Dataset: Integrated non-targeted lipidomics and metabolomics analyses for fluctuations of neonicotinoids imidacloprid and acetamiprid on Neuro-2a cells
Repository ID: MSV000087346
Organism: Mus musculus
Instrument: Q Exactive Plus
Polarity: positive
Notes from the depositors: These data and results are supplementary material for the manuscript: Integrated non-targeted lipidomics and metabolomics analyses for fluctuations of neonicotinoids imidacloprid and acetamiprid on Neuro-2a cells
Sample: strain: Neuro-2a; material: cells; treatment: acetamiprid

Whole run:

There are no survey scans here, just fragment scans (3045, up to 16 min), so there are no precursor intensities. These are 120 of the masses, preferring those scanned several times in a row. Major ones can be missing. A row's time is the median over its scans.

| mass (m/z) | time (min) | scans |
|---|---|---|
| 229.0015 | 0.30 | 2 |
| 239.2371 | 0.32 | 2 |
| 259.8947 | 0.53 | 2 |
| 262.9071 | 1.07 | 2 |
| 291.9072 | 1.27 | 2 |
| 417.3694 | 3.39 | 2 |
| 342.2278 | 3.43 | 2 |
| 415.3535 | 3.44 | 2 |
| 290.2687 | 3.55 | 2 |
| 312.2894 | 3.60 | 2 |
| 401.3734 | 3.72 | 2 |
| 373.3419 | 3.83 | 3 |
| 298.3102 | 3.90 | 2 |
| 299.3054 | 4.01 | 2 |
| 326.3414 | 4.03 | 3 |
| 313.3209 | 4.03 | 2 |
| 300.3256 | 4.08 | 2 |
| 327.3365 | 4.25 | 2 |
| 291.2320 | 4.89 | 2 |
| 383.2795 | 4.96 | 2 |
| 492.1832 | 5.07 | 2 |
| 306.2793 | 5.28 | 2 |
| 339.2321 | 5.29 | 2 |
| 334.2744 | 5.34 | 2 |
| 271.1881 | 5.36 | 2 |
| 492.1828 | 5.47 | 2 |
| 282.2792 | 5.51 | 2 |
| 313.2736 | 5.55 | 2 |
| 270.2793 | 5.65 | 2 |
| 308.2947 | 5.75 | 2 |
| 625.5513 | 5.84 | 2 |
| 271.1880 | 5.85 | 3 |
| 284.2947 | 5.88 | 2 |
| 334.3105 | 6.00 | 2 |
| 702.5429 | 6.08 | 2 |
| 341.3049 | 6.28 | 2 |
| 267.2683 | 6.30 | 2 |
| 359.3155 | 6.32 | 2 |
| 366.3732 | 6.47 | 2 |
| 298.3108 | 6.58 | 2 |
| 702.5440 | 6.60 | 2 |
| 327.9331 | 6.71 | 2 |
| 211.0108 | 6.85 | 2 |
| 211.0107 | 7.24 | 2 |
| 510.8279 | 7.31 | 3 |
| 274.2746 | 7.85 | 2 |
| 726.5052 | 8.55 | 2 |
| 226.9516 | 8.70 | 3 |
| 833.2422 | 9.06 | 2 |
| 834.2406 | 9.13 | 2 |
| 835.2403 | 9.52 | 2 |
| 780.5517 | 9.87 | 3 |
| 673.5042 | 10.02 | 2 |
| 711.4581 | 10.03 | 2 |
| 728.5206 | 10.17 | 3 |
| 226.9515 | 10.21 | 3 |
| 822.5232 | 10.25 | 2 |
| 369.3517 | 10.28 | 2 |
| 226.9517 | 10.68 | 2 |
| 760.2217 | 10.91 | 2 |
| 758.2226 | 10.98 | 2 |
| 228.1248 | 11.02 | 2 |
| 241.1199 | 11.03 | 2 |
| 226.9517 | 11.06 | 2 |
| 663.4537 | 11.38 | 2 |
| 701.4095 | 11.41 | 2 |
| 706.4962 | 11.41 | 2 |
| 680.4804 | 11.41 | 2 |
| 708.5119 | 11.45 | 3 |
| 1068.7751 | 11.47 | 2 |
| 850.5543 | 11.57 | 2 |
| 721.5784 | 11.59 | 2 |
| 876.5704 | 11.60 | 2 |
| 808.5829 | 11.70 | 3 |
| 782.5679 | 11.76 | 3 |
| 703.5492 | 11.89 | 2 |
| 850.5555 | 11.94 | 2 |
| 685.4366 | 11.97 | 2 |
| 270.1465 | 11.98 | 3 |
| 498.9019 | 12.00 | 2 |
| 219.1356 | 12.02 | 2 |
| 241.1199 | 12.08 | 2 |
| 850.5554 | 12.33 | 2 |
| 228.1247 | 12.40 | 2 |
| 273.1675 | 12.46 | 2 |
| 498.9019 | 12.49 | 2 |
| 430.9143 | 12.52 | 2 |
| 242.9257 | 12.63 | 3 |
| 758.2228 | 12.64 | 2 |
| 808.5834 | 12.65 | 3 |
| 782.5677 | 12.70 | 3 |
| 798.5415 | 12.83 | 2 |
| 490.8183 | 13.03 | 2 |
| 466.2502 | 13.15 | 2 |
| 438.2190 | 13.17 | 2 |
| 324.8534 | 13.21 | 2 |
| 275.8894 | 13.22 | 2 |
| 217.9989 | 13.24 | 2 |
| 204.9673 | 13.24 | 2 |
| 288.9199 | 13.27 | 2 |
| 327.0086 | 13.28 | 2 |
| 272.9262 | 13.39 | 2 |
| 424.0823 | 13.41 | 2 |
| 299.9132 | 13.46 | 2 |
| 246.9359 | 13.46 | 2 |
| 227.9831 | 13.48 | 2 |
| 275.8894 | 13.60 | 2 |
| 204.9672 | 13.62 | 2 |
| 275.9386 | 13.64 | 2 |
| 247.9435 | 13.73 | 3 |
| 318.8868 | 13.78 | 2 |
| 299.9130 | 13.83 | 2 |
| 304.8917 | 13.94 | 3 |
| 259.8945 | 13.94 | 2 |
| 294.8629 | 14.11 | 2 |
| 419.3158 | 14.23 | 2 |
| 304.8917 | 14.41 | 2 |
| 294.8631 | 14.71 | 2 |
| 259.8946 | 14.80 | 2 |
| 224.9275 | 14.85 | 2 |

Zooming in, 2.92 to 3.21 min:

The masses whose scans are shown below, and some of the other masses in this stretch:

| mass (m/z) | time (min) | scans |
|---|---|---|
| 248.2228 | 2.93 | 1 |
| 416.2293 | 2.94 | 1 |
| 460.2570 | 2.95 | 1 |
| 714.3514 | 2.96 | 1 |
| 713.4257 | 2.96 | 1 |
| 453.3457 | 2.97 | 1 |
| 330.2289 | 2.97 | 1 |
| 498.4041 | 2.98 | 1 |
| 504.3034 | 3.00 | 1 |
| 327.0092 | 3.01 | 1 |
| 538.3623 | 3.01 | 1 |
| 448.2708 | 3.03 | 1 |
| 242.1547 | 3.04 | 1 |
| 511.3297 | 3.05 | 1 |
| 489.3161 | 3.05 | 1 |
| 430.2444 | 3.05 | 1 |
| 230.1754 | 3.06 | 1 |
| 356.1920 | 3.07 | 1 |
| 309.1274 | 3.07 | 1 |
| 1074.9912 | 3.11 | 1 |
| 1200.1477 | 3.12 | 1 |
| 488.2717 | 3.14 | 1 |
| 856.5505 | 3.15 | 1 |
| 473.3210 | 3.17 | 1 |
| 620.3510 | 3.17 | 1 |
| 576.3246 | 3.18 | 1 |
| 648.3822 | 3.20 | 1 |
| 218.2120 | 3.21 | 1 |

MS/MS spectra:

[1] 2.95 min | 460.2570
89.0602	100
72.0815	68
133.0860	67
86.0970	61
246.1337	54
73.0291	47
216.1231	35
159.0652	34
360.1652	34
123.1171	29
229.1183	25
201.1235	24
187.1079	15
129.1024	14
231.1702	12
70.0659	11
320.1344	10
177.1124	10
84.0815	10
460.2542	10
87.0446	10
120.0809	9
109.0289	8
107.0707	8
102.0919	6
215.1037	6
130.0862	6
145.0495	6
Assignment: Fragments with one fitting formula: 129.1024 C6H13N2O+, 123.1171 C9H15+, 120.0809 C8H10N+, 109.0289 C6H5O2+, 107.0707 C4H11O3+, 102.0919 C5H12NO+, 89.0602 C4H9O2+, 87.0446 C4H7O2+, 86.0970 C5H12N+, 84.0815 C5H10N+, 73.0291 C3H5O2+, 72.0815 C4H10N+, 70.0659 C4H8N+. Often a marker: 89.0602 (polyethylene glycol unit), 86.0970 (leucine or isoleucine immonium); isomers are possible. Formula: undetermined. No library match.

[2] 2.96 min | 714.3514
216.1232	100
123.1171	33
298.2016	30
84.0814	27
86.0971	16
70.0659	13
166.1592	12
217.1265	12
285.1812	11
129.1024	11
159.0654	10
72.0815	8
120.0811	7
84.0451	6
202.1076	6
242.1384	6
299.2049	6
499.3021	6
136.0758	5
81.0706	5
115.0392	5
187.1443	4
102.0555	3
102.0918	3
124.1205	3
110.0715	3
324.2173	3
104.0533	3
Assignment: Fragments with one fitting formula: 166.1592 C11H20N+, 129.1024 C6H13N2O+, 123.1171 C9H15+, 120.0811 C8H10N+, 115.0392 C5H7O3+, 86.0971 C5H12N+, 84.0814 C5H10N+, 84.0451 C4H6NO+, 81.0706 C6H9+, 72.0815 C4H10N+, 70.0659 C4H8N+. Often a marker: 86.0971 (leucine or isoleucine immonium), 84.0814 (lysine or pipecolate immonium); isomers are possible. Formula: undetermined. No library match.

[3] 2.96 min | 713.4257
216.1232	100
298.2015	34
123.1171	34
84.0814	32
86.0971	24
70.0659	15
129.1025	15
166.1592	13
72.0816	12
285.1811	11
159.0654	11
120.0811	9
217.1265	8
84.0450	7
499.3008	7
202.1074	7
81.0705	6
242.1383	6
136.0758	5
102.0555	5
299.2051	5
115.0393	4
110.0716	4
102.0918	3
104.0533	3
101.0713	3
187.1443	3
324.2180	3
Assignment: Best ion formula, uncertain: C36H61N2O12+. (p = 0.67).
Annotated peaks: 298.2015 C16H28NO4+; 285.1811 C14H25N2O4+; 216.1232 C10H18NO4+; 202.1074 C9H16NO4+; 166.1592 C11H20N+; 159.0654 C7H11O4+; 136.0758 C8H10NO+; 129.1025 C6H13N2O+; 123.1171 C9H15+; 120.0811 C8H10N+; 115.0393 C5H7O3+; 102.0555 C4H8NO2+; 86.0971 C5H12N+; 84.0814 C5H10N+; 84.0450 C4H6NO+; 81.0705 C6H9+; 72.0816 C4H10N+; 70.0659 C4H8N+

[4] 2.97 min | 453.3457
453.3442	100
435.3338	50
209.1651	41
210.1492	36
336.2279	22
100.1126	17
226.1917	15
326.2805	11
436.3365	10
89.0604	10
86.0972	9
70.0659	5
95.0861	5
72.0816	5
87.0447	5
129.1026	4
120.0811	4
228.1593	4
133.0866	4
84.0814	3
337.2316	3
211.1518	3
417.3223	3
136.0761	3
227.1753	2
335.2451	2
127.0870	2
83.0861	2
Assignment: The ion is C24H45N4O4+. (p = 1.00). Likely class: Lactams.
Annotated peaks: 453.3442 precursor; 435.3338 C24H43N4O3+ (H2O lost); 417.3223 C24H41N4O2+ (2 H2O lost); 336.2279 C18H30N3O3+ (C6H15NO lost); 335.2451 C18H31N4O2+ (C6H14O2 lost); 326.2805 C18H36N3O2+ (C6H9NO2 lost); 228.1593 C12H22NO3+; 227.1753 C12H23N2O2+; 226.1917 C12H24N3O+; 210.1492 C12H20NO2+; 209.1651 C12H21N2O+; 136.0761 C8H10NO+; 129.1026 C6H13N2O+; 127.0870 C6H11N2O+; 120.0811 C8H10N+; 100.1126 C6H14N+; 95.0861 C7H11+; 87.0447 C4H7O2+; 86.0972 C5H12N+; 84.0814 C5H10N+; 72.0816 C4H10N+; 70.0659 C4H8N+

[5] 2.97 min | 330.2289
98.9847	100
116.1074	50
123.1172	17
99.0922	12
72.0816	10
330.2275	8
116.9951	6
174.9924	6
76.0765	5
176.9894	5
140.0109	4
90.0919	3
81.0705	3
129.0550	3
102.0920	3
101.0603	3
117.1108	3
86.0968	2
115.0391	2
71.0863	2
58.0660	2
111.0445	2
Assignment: Best ion formula, uncertain: C17H32NO5+. Much of the strong signal is not assigned to this ion.

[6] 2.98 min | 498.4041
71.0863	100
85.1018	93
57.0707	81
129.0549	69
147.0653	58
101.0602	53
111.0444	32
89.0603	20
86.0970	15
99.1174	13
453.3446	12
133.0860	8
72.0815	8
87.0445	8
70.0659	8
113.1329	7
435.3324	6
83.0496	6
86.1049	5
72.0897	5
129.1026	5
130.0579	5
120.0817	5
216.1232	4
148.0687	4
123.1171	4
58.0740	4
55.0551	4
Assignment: Fragments with one fitting formula: 129.0549 C6H9O3+, 113.1329 C8H17+, 111.0444 C6H7O2+, 101.0602 C5H9O2+, 99.1174 C7H15+, 89.0603 C4H9O2+, 87.0445 C4H7O2+, 86.0970 C5H12N+, 85.1018 C6H13+, 83.0496 C5H7O+, 72.0815 C4H10N+, 71.0863 C5H11+, 70.0659 C4H8N+, 57.0707 C4H9+. Often a marker: 89.0603 (polyethylene glycol unit), 86.0970 (leucine or isoleucine immonium); isomers are possible. Formula: undetermined. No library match.

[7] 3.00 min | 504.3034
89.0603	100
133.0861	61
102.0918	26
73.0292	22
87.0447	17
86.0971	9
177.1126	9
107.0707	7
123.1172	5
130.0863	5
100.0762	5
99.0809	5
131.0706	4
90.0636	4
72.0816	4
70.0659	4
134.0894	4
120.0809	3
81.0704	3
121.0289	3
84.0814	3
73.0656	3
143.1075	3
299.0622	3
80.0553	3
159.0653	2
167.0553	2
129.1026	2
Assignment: The ion is C21H46NO12+. (p = 0.99). Likely class: Carboxylic acids and derivatives.
Annotated peaks: 177.1126 C8H17O4+; 133.0861 C6H13O3+; 131.0706 C6H11O3+; 123.1172 C9H15+; 107.0707 C4H11O3+; 99.0809 C6H11O+; 89.0603 C4H9O2+; 87.0447 C4H7O2+; 73.0292 C3H5O2+

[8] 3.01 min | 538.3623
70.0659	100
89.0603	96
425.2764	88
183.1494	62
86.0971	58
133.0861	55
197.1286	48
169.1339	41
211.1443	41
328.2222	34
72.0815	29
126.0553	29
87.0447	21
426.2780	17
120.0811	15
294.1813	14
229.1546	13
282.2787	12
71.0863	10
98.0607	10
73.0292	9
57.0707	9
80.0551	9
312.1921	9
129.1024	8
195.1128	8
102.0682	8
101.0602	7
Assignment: Likely formula C27H47N5O6 ([M+H]+, ion C27H48N5O6+). (p = 0.93). Likely class: Polypeptides.
Annotated peaks: 425.2764 C21H37N4O5+ (C6H11NO lost); 312.1921 C15H26N3O4+; 294.1813 C15H24N3O3+; 229.1546 C11H21N2O3+; 211.1443 C11H19N2O2+; 197.1286 C10H17N2O2+; 195.1128 C10H15N2O2+; 183.1494 C10H19N2O+; 169.1339 C9H17N2O+; 129.1024 C6H13N2O+; 126.0553 C6H8NO2+; 120.0811 C8H10N+; 101.0602 C5H9O2+; 98.0607 C5H8NO+; 87.0447 C4H7O2+; 86.0971 C5H12N+; 73.0292 C3H5O2+; 72.0815 C4H10N+; 71.0863 C5H11+; 70.0659 C4H8N+; 57.0707 C4H9+

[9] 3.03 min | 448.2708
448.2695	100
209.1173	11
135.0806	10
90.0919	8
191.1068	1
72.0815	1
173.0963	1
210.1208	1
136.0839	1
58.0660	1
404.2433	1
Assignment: Best ion formula, uncertain: C25H38NO6+. (p = 0.85). Likely class: Benzene and substituted derivatives.
Annotated peaks: 448.2695 precursor; 404.2433 C23H34NO5+ (C2H4O lost); 209.1173 C12H17O3+; 191.1068 C12H15O2+; 173.0963 C12H13O+; 135.0806 C9H11O+; 90.0919 C4H12NO+; 72.0815 C4H10N+; 58.0660 C3H8N+
Candidates for C25H38NO6 [M]+, with the chance of each: CC(C)(c1ccc(OCC(O)CO)cc1)c1ccc(OCC(O)C[N+](C)(C)CCO)cc1 (in silico): 0.17; other: 0.83

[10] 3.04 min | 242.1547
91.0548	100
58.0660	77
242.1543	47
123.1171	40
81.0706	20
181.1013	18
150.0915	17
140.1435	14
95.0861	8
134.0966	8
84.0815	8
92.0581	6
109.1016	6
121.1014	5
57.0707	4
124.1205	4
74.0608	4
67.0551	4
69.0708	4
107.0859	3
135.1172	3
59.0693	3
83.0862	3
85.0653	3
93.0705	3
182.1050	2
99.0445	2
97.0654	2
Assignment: Best ion formula, uncertain: C16H20NO+. (p = 0.89).
Annotated peaks: 242.1543 precursor; 181.1013 C14H13+ (C2H7NO lost); 150.0915 C9H12NO+ (C7H8 lost); 134.0966 C9H12N+ (C7H8O lost); 123.1171 C9H15+ (C7H5NO lost); 121.1014 C9H13+ (C7H7NO lost); 109.1016 C8H13+ (C8H7NO lost); 95.0861 C7H11+ (C9H9NO lost); 91.0548 C7H7+ (C9H13NO lost); 84.0815 C5H10N+ (C11H10O lost); 81.0706 C6H9+ (C10H11NO lost); 58.0660 C3H8N+ (C13H12O lost); 57.0707 C4H9+ (C12H11NO lost)

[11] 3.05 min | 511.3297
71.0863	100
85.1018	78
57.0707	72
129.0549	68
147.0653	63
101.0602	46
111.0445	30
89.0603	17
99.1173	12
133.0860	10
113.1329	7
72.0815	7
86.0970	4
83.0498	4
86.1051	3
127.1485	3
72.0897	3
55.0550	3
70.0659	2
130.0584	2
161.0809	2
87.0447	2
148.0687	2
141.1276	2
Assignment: Fragments with one fitting formula: 129.0549 C6H9O3+, 113.1329 C8H17+, 111.0445 C6H7O2+, 101.0602 C5H9O2+, 99.1173 C7H15+, 89.0603 C4H9O2+, 85.1018 C6H13+, 72.0815 C4H10N+, 71.0863 C5H11+, 57.0707 C4H9+. Often a marker: 89.0603 (polyethylene glycol unit); isomers are possible. Formula: undetermined. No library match.

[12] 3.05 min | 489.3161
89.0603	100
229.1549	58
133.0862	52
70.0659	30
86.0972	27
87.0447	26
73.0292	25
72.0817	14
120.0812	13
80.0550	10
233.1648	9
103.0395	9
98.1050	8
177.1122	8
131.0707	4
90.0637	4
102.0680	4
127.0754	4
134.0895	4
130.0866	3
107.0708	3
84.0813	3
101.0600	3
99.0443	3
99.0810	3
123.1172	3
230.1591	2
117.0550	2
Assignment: Fragments with one fitting formula: 133.0862 C6H13O3+, 120.0812 C8H10N+, 103.0395 C4H7O3+, 89.0603 C4H9O2+, 87.0447 C4H7O2+, 86.0972 C5H12N+, 73.0292 C3H5O2+, 70.0659 C4H8N+. Often a marker: 133.0862 (polyethylene glycol unit), 89.0603 (polyethylene glycol unit), 86.0972 (leucine or isoleucine immonium); isomers are possible. Formula candidates: C24H45N2O8+, score 0.11. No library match.

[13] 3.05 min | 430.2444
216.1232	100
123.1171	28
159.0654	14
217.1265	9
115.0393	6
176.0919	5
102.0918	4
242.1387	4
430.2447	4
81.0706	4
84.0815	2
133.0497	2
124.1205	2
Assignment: [M+H]+ of C21H35NO8, probably COC(=O)CCC(=O)OCCN1C(C)(C)CC(OC(=O)CCC(=O)OC)CC1(C)C. (p = 0.78). Likely class: Carboxylic acids and derivatives.
Annotated peaks: 430.2447 precursor; 216.1232 C10H18NO4+; 176.0919 C7H14NO4+; 159.0654 C7H11O4+ (piece *CCOC(=O)CCC(=O)OC); 123.1171 C9H15+; 115.0393 C5H7O3+ (piece *C(=O)CCC(=O)OC)
Candidates for C21H35NO8 [M+H]+, with the chance of each: COC(=O)CCC(=O)OCCN1C(C)(C)CC(OC(=O)CCC(=O)OC)CC1(C)C: 0.78; other: 0.22

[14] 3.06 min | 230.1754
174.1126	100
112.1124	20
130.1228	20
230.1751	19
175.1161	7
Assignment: [M+H]+ of C12H23NO3, probably Icaridin, CCC(C)OC(=O)N1CCCCC1CCO. (p = 0.81). Likely class: Piperidines.
Annotated peaks: 230.1751 precursor; 174.1126 C8H16NO3+ (piece *OC(=O)N1CCCCC1CCO); 130.1228 C7H16NO+ (piece *N1CCCCC1CCO); 112.1124 C7H14N+ (C5H10O3 lost)
Candidates for C12H23NO3 [M+H]+, with the chance of each: Icaridin, CCC(C)OC(=O)N1CCCCC1CCO: 0.81; other: 0.19

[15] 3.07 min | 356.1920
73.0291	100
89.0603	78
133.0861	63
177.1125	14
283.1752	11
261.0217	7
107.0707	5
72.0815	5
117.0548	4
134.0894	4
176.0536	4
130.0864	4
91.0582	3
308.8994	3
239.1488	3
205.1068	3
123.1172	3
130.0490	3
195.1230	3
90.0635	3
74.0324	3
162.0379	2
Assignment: Likely formula C14H26O9 ([M+NH4]+, ion C14H30NO9+). (p = 0.72).
Annotated peaks: 283.1752 C12H27O7+ (C2H3NO2 lost); 177.1125 C8H17O4+ (C6H13NO5 lost); 133.0861 C6H13O3+; 117.0548 C5H9O3+; 107.0707 C4H11O3+; 89.0603 C4H9O2+; 73.0291 C3H5O2+
Candidates for C14H26O9 [M+NH4]+, with the chance of each: O=C(O)CCOCCOCCOCCOCCOCCC(=O)O: 0.34; O=COCCOCCOCCOCCOCCOCCOC=O (in silico): 0.06; other: 0.60

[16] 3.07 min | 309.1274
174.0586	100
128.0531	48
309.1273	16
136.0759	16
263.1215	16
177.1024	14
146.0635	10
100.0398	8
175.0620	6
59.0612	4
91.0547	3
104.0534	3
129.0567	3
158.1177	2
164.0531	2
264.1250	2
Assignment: [M+H]+ of C15H20N2O3S, probably benzylpenilloic acid, CC1(C)SC(CNC(=O)Cc2ccccc2)NC1C(=O)O. (p = 0.77). Likely class: Carboxylic acids and derivatives.
Annotated peaks: 309.1273 precursor; 263.1215 C14H19N2OS+ (CH2O2 lost); 177.1024 C10H13N2O+ (C5H8O2S lost); 174.0586 C7H12NO2S+ (piece *CC1NC(C(=O)O)C(C)(C)S1); 146.0635 C6H12NOS+ (C9H9NO2 lost); 136.0759 C8H10NO+ (piece *NC(=O)Cc1ccccc1); 128.0531 C6H10NS+ (C9H11NO3 lost); 100.0398 C4H6NO2+
Candidates for C15H20N2O3S [M+H]+, with the chance of each: benzylpenilloic acid, CC1(C)SC(CNC(=O)Cc2ccccc2)NC1C(=O)O: 0.77; other: 0.23

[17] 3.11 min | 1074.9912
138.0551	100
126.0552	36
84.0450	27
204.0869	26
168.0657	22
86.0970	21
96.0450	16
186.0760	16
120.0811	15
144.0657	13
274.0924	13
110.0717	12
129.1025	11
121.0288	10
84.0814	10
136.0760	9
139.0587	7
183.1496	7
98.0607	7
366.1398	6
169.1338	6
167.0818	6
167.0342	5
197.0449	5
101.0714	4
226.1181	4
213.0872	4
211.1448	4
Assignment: Fragments with one fitting formula: 167.0818 C8H11N2O2+, 144.0657 C6H10NO3+, 138.0551 C7H8NO2+, 136.0760 C8H10NO+, 129.1025 C6H13N2O+, 126.0552 C6H8NO2+, 120.0811 C8H10N+, 110.0717 C5H8N3+, 98.0607 C5H8NO+, 96.0450 C5H6NO+, 86.0970 C5H12N+, 84.0814 C5H10N+, 84.0450 C4H6NO+. Often a marker: 120.0811 (phenylalanine immonium), 86.0970 (leucine or isoleucine immonium), 84.0450 (glutamate or glutamine fragment); isomers are possible. Formula: undetermined. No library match.

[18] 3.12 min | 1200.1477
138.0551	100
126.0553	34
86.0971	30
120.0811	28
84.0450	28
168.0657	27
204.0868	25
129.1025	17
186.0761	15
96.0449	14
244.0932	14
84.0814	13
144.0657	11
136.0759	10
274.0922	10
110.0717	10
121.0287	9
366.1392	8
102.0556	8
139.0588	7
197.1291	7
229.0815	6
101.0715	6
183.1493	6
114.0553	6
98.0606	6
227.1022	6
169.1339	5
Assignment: Fragments with one fitting formula: 169.1339 C9H17N2O+, 144.0657 C6H10NO3+, 138.0551 C7H8NO2+, 136.0759 C8H10NO+, 129.1025 C6H13N2O+, 126.0553 C6H8NO2+, 120.0811 C8H10N+, 114.0553 C5H8NO2+, 110.0717 C5H8N3+, 102.0556 C4H8NO2+, 101.0715 C4H9N2O+, 98.0606 C5H8NO+, 96.0449 C5H6NO+, 86.0971 C5H12N+, 84.0814 C5H10N+, 84.0450 C4H6NO+. Often a marker: 120.0811 (phenylalanine immonium), 86.0971 (leucine or isoleucine immonium), 84.0450 (glutamate or glutamine fragment); isomers are possible. Formula: undetermined. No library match.

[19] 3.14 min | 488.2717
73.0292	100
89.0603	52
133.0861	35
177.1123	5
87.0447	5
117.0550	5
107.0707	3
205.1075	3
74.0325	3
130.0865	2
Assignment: Best ion formula, uncertain: C20H42NO12+. (p = 0.59).
Annotated peaks: 177.1123 C8H17O4+; 133.0861 C6H13O3+; 117.0550 C5H9O3+; 89.0603 C4H9O2+; 87.0447 C4H7O2+; 73.0292 C3H5O2+
Candidates for C20H38O12 [M+NH4]+, with the chance of each: O=COCCOCCOCCOCCOCCOCCOCCOCCOCCOC=O (in silico): 0.12; O=C(O)CCOCCOCCOCCOCCOCCOCCOCCOCCC(=O)O: 0.07; other: 0.81

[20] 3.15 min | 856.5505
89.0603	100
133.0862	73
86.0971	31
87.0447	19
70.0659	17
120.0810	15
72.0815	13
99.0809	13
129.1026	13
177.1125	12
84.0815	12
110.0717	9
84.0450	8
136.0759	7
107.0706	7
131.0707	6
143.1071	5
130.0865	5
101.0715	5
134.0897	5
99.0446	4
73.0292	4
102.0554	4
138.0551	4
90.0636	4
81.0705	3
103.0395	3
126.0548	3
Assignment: Fragments with one fitting formula: 143.1071 C8H15O2+, 136.0759 C8H10NO+, 133.0862 C6H13O3+, 131.0707 C6H11O3+, 130.0865 C6H12NO2+, 129.1026 C6H13N2O+, 120.0810 C8H10N+, 110.0717 C5H8N3+, 107.0706 C4H11O3+, 99.0809 C6H11O+, 89.0603 C4H9O2+, 87.0447 C4H7O2+, 86.0971 C5H12N+, 84.0815 C5H10N+, 84.0450 C4H6NO+, 72.0815 C4H10N+, 70.0659 C4H8N+. Often a marker: 133.0862 (polyethylene glycol unit), 89.0603 (polyethylene glycol unit), 70.0659 (proline immonium); isomers are possible. Formula: undetermined. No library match.

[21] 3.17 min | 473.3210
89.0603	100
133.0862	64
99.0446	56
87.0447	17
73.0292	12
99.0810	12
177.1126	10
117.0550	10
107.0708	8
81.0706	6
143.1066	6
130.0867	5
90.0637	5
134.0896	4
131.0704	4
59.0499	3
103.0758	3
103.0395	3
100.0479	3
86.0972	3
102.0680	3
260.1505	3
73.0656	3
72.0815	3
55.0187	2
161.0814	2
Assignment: Fragments with one fitting formula: 133.0862 C6H13O3+, 117.0550 C5H9O3+, 107.0708 C4H11O3+, 99.0810 C6H11O+, 99.0446 C5H7O2+, 89.0603 C4H9O2+, 87.0447 C4H7O2+, 81.0706 C6H9+, 73.0292 C3H5O2+. Often a marker: 133.0862 (polyethylene glycol unit), 89.0603 (polyethylene glycol unit); isomers are possible. Formula candidates: C24H45N2O7+, score 0.10. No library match.

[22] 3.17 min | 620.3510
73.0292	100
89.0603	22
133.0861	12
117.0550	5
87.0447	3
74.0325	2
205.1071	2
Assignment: Likely formula C26H50O15 ([M+NH4]+, ion C26H54NO15+). (p = 0.85). Likely class: Carboxylic acids and derivatives.
Annotated peaks: 133.0861 C6H13O3+; 117.0550 C5H9O3+; 89.0603 C4H9O2+; 73.0292 C3H5O2+
Candidates for C26H50O15 [M+NH4]+, with the chance of each: O=C(O)CCOCCOCCOCCOCCOCCOCCOCCOCCOCCOCCOCCC(=O)O: 0.47; other: 0.53

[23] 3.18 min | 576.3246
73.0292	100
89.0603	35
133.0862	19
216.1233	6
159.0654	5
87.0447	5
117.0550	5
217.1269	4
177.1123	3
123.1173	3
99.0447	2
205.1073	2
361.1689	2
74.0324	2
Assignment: Best ion formula, uncertain: C24H50NO14+. A better scan would help confirm this. (p = 0.72).
Annotated peaks: 216.1233 C10H18NO4+; 159.0654 C7H11O4+; 133.0862 C6H13O3+; 117.0550 C5H9O3+; 89.0603 C4H9O2+; 87.0447 C4H7O2+; 73.0292 C3H5O2+
Candidates for C24H46O14 [M+NH4]+, with the chance of each: O=COCCOCCOCCOCCOCCOCCOCCOCCOCCOCCOCCOC=O (in silico): 0.09; O=C(O)CCOCCOCCOCCOCCOCCOCCOCCOCCOCCOCCC(=O)O: 0.08; other: 0.83

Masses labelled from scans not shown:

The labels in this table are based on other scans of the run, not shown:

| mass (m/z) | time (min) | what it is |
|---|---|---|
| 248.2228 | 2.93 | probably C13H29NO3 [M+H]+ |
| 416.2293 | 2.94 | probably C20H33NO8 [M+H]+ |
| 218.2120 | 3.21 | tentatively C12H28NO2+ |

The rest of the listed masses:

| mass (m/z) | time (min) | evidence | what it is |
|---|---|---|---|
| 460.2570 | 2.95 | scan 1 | no label |
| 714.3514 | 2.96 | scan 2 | no label |
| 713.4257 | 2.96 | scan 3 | tentatively C36H61N2O12+ |
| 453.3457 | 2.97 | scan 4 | C24H45N4O4+ |
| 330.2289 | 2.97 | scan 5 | tentatively C17H32NO5+ (the spectrum may be mixed) |
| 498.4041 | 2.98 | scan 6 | no label |
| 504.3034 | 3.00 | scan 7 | C21H46NO12+ |
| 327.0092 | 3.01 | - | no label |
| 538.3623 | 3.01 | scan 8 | probably C27H47N5O6 [M+H]+ |
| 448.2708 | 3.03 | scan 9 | tentatively C25H38NO6+ |
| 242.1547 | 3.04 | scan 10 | tentatively C16H20NO+ |
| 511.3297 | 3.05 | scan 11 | no label |
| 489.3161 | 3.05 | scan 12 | no label |
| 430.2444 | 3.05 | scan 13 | likely COC(=O)CCC(=O)OCCN1C(C)(C)CC(OC(=O)CCC(=O)OC)CC1(C)C, C21H35NO8 [M+H]+, usually a lab contaminant |
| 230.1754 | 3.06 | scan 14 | likely Icaridin, C12H23NO3 [M+H]+ |
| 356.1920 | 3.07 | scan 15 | probably C14H26O9 [M+NH4]+ |
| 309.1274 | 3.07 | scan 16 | likely benzylpenilloic acid, C15H20N2O3S [M+H]+ |
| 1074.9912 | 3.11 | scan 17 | no label |
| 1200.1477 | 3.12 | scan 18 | no label |
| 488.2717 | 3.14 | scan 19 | tentatively C20H42NO12+ |
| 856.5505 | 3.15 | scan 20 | no label |
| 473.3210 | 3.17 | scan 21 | no label |
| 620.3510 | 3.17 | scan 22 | probably C26H50O15 [M+NH4]+ |
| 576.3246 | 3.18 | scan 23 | tentatively C24H50NO14+ |
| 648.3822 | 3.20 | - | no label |